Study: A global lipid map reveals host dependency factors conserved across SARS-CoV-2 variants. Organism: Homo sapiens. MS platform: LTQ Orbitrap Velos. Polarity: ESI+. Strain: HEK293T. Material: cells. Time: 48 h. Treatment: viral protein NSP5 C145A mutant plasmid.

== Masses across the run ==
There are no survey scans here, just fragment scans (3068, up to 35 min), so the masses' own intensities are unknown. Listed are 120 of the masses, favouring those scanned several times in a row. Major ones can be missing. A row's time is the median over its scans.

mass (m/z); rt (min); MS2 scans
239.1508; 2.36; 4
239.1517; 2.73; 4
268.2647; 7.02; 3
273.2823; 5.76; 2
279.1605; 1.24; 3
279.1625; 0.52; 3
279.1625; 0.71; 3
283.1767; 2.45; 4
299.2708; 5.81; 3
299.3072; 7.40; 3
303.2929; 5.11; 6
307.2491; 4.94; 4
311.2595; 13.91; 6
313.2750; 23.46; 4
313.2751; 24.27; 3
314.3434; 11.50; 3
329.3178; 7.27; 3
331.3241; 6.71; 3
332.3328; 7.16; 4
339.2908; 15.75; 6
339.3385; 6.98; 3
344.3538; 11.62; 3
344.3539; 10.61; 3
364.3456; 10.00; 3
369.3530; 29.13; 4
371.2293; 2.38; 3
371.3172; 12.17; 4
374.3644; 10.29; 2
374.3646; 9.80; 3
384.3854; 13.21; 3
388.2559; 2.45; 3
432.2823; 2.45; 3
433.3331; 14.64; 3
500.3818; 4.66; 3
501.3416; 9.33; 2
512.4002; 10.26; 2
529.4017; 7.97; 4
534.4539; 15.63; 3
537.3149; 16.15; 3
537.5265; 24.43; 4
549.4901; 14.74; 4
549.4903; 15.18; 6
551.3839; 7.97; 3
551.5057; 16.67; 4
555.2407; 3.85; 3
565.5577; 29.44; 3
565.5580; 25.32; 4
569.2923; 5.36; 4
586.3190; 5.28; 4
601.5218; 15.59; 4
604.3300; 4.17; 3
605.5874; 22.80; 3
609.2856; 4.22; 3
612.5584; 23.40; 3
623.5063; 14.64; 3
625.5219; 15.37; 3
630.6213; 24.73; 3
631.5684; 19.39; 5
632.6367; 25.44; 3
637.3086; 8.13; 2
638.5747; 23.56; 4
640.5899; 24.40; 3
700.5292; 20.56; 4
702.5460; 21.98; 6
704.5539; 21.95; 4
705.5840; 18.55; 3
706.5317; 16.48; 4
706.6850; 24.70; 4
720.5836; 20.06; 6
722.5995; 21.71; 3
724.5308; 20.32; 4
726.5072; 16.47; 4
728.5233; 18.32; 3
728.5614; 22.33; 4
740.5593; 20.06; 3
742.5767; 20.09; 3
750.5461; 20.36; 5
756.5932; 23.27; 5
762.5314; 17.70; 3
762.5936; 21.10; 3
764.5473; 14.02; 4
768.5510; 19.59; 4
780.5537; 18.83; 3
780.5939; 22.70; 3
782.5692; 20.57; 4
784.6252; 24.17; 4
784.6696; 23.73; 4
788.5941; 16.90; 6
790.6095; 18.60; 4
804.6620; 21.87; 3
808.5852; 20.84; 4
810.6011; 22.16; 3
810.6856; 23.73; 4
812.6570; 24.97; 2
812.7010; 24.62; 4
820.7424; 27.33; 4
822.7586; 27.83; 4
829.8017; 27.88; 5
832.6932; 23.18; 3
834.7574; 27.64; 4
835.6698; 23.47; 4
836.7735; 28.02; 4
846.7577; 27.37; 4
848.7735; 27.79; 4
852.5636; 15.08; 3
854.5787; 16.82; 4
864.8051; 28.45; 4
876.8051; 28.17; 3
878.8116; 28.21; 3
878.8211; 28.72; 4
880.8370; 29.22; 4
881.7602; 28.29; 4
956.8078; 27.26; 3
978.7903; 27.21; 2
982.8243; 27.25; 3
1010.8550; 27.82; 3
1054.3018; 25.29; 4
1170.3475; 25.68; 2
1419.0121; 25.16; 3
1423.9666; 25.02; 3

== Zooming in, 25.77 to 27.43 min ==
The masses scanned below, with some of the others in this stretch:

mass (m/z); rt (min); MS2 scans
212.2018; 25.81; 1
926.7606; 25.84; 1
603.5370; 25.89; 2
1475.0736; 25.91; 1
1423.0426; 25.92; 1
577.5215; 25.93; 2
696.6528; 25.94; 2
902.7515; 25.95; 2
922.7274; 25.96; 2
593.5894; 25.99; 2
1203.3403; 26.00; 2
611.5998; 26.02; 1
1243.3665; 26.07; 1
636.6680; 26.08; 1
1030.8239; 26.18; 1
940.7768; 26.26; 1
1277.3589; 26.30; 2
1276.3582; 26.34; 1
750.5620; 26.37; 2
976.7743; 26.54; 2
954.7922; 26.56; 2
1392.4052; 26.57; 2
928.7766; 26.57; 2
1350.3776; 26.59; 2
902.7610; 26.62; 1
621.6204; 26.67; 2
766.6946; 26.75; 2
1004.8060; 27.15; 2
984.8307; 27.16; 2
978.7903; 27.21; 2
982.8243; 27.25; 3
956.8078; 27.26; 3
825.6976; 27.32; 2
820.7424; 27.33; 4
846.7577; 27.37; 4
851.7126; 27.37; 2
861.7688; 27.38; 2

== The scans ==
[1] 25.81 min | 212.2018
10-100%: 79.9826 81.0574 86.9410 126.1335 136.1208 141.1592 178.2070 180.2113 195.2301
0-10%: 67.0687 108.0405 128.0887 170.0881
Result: Best ion formula, uncertain: C13H26NO+. A better scan would help confirm this. Some main peaks are unassigned, so the spectrum may be mixed.

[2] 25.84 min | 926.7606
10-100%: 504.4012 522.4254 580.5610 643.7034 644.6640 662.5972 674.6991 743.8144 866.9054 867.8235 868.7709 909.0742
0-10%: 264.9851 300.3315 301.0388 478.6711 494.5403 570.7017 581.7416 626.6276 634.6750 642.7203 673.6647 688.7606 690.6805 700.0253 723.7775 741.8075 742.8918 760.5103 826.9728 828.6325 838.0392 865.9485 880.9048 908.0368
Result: Best ion formula, uncertain: C54H105NO8P+. Another ion of the same compound would help confirm this.

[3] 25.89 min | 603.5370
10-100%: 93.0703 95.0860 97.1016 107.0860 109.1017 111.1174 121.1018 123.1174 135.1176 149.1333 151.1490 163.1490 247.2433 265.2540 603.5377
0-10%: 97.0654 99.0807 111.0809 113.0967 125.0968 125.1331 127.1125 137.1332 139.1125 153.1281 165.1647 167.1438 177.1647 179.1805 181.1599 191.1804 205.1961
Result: Likely formula C39H72O5 ([M+H-H2O]+, ion C39H71O4+). Class: Glycerolipids.
Peaks: m/z 93.0703 C7H9+; m/z 95.0860 C7H11+; m/z 97.0654 C6H9O+; m/z 97.1016 C7H13+; m/z 107.0860 C8H11+; m/z 109.1017 C8H13+; m/z 111.0809 C7H11O+; m/z 111.1174 C8H15+; m/z 113.0967 C7H13O+; m/z 121.1018 C9H13+; m/z 123.1174 C9H15+; m/z 125.1331 C9H17+; m/z 135.1176 C10H15+; m/z 137.1332 C10H17+; m/z 149.1333 C11H17+; m/z 151.1490 C11H19+; m/z 153.1281 C10H17O+; m/z 163.1490 C12H19+; m/z 165.1647 C12H21+; m/z 177.1647 C13H21+; m/z 191.1804 C14H23+; m/z 247.2433 C18H31+; m/z 265.2540 C18H33O+; m/z 603.5377 C39H71O4+ precursor

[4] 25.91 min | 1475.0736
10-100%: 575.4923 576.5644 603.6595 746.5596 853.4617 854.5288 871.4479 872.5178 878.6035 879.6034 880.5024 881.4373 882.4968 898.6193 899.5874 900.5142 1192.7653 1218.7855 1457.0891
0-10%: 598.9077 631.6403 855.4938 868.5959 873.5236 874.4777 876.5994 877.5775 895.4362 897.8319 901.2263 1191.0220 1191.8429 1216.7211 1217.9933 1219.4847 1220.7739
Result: Best ion formula, uncertain: C81H154NO17P2+. A better scan would help confirm this. Some main peaks are unassigned, so the spectrum may be mixed.

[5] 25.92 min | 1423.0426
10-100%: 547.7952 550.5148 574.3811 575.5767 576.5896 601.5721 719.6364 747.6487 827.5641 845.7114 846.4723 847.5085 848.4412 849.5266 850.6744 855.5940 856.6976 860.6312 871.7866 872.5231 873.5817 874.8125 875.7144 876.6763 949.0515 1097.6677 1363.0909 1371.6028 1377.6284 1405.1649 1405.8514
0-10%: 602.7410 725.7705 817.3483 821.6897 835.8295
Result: Best ion formula, uncertain: C77H150NO17P2+. Some main peaks are unassigned, so the spectrum may be mixed.

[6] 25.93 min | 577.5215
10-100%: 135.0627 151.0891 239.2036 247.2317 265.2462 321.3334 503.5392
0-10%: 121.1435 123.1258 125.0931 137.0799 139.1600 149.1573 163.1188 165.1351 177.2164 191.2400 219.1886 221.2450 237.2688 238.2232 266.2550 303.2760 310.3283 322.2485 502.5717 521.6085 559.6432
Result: The ion is C37H69O4+. A better scan would help confirm this. Some main peaks are unassigned, so the spectrum may be mixed.

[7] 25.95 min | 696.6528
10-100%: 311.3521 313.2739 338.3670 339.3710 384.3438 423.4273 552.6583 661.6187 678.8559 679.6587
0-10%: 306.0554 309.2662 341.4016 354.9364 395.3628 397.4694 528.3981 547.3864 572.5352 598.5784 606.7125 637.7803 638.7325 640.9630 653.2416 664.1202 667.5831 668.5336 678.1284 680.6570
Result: The ion is C43H86NO5+.

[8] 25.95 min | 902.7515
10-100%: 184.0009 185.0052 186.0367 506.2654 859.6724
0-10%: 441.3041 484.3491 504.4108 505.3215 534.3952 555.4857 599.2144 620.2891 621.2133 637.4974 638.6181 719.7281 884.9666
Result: A weak lead: PC 44:1, C52H102NO8P, [M+H]+. The selected precursor is its M+2 isotope peak.

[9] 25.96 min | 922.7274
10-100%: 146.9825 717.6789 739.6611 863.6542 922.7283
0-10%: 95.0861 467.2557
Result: Likely the lipid PC 44:1 (C52H102NO8P, [M+Na]+). Another ion of the same compound would help confirm this.
Peaks: m/z 146.9825 C2H5NaO4P+; m/z 467.2557 C23H41NaO6P+; m/z 863.6542 C49H93NaO8P+ (loss of C3H9N); m/z 922.7283 C52H102NNaO8P+ precursor

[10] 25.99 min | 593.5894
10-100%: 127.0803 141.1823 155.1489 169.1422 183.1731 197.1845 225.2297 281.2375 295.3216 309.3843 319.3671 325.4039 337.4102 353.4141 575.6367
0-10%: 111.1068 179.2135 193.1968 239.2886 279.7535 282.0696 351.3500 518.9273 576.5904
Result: Best ion formula, uncertain: C39H77O3+. Another ion of the same compound would help confirm this. Some main peaks are unassigned, so the spectrum may be mixed.

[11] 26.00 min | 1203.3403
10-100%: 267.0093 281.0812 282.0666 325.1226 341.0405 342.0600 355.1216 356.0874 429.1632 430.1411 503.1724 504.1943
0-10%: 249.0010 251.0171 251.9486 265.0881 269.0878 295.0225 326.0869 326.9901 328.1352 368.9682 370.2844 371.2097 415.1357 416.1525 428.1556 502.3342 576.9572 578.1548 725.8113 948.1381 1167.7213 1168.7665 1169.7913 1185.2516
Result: Reads as siloxane background ion. A better scan would help confirm this.

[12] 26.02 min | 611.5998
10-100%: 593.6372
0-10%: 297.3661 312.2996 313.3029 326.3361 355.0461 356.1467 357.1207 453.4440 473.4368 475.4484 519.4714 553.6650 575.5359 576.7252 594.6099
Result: The ion is C39H79O4+. A better scan would help confirm this. Some main peaks are unassigned, so the spectrum may be mixed.

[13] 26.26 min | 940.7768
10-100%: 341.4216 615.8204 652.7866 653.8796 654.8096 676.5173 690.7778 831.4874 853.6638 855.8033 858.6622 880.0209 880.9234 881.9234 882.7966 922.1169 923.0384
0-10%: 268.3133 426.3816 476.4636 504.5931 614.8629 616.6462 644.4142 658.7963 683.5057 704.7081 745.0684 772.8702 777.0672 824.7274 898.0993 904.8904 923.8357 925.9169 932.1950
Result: Best ion formula, uncertain: C55H107NO8P+.

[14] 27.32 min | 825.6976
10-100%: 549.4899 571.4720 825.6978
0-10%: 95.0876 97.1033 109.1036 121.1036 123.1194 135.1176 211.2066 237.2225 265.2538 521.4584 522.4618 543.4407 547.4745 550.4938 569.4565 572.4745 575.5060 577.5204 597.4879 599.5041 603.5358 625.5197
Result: Likely formula C51H94O6 ([M+Na]+, ion C51H94NaO6+). Class: Glycerolipids.
Peaks: m/z 135.1176 C10H15+; m/z 211.2066 C14H27O+; m/z 237.2225 C16H29O+; m/z 265.2538 C18H33O+; m/z 521.4584 C33H61O4+; m/z 543.4407 C33H60NaO4+; m/z 547.4745 C35H63O4+; m/z 549.4899 C35H65O4+; m/z 569.4565 C35H62NaO4+; m/z 571.4720 C35H64NaO4+; m/z 575.5060 C37H67O4+; m/z 597.4879 C37H66NaO4+; m/z 599.5041 C37H68NaO4+; m/z 625.5197 C39H70NaO4+; m/z 825.6978 C51H94NaO6+ precursor

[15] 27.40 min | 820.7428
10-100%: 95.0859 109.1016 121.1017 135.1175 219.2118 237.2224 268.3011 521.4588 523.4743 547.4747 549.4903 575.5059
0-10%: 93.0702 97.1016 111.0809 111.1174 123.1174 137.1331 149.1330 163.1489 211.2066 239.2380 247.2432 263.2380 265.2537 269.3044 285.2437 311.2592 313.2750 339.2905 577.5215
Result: Comes out with scan 14, and together they fit one molecule, C51H94O6, as [M+Na]+ there and [M+NH4]+ here. triacylglycerol; TG 48:2; C51H94O6; [M+NH4]+.
Peaks: m/z 95.0859 C7H11+; m/z 97.1016 C7H13+; m/z 109.1016 C8H13+; m/z 111.0809 C7H11O+; m/z 111.1174 C8H15+; m/z 121.1017 C9H13+; m/z 123.1174 C9H15+; m/z 135.1175 C10H15+; m/z 137.1331 C10H17+; m/z 149.1330 C11H17+; m/z 211.2066 C14H27O+; m/z 219.2118 C16H27+; m/z 237.2224 C16H29O+; m/z 239.2380 C16H31O+; m/z 265.2537 C18H33O+; m/z 268.3011 C18H38N+; m/z 285.2437 C17H33O3+; m/z 311.2592 C19H35O3+; m/z 313.2750 C19H37O3+; m/z 339.2905 C21H39O3+; m/z 521.4588 C33H61O4+; m/z 523.4743 C33H63O4+; m/z 547.4747 C35H63O4+; m/z 549.4903 C35H65O4+; m/z 575.5059 C37H67O4+; m/z 577.5215 C37H69O4+

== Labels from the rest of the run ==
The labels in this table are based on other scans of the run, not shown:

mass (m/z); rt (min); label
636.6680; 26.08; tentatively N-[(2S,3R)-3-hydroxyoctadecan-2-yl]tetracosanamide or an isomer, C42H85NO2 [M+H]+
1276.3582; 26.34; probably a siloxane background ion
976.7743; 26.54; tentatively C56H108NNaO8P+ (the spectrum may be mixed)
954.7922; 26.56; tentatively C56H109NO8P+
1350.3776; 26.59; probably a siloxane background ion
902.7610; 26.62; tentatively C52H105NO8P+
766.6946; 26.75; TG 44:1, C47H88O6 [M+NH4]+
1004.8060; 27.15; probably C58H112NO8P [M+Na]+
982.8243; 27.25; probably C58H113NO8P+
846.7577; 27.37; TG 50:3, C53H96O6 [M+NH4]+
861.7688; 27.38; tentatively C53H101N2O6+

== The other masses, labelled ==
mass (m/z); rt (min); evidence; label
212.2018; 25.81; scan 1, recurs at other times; tentatively C13H26NO+ (the spectrum may be mixed) (perhaps background, or a peak's tail)
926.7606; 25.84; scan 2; tentatively C54H105NO8P+
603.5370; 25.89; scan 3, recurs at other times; probably C39H72O5 [M+H-H2O]+ (perhaps background, or a peak's tail)
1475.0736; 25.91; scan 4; tentatively C81H154NO17P2+ (the spectrum may be mixed)
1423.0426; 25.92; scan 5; tentatively C77H150NO17P2+ (the spectrum may be mixed)
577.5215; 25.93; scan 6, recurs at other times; probably C37H69O4+ (the spectrum may be mixed) (perhaps background, or a peak's tail)
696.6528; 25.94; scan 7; probably C43H86NO5+
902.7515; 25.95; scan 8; perhaps an isotope peak of C52H103NO8P+
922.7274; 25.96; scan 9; likely PC 44:1, C52H102NO8P [M+Na]+
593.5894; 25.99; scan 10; tentatively C39H77O3+ (the spectrum may be mixed)
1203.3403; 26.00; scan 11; probably a siloxane background ion
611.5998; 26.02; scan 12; probably C39H79O4+ (the spectrum may be mixed)
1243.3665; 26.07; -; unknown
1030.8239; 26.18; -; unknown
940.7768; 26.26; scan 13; tentatively C55H107NO8P+
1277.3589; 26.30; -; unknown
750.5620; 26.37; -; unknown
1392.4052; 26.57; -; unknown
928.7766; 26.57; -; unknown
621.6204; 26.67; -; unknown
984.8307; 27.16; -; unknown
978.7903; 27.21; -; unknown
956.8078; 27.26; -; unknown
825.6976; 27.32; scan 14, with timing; probably [M+Na]+ of the molecule that gives 820.7424 (TG 48:2)
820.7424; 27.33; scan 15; TG 48:2, C51H94O6 [M+NH4]+
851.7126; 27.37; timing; probably [M+Na]+ of the molecule that gives 846.7577 (TG 50:3)

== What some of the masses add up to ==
- At 27.33 min, 2 masses probably come from one molecule, TG 48:2 (C51H94O6): 820.7424 [M+NH4]+ and 825.6976 [M+Na]+.
- At 27.37 min, 2 masses probably come from one molecule, TG 50:3 (C53H96O6): 846.7577 [M+NH4]+ and 851.7126 [M+Na]+.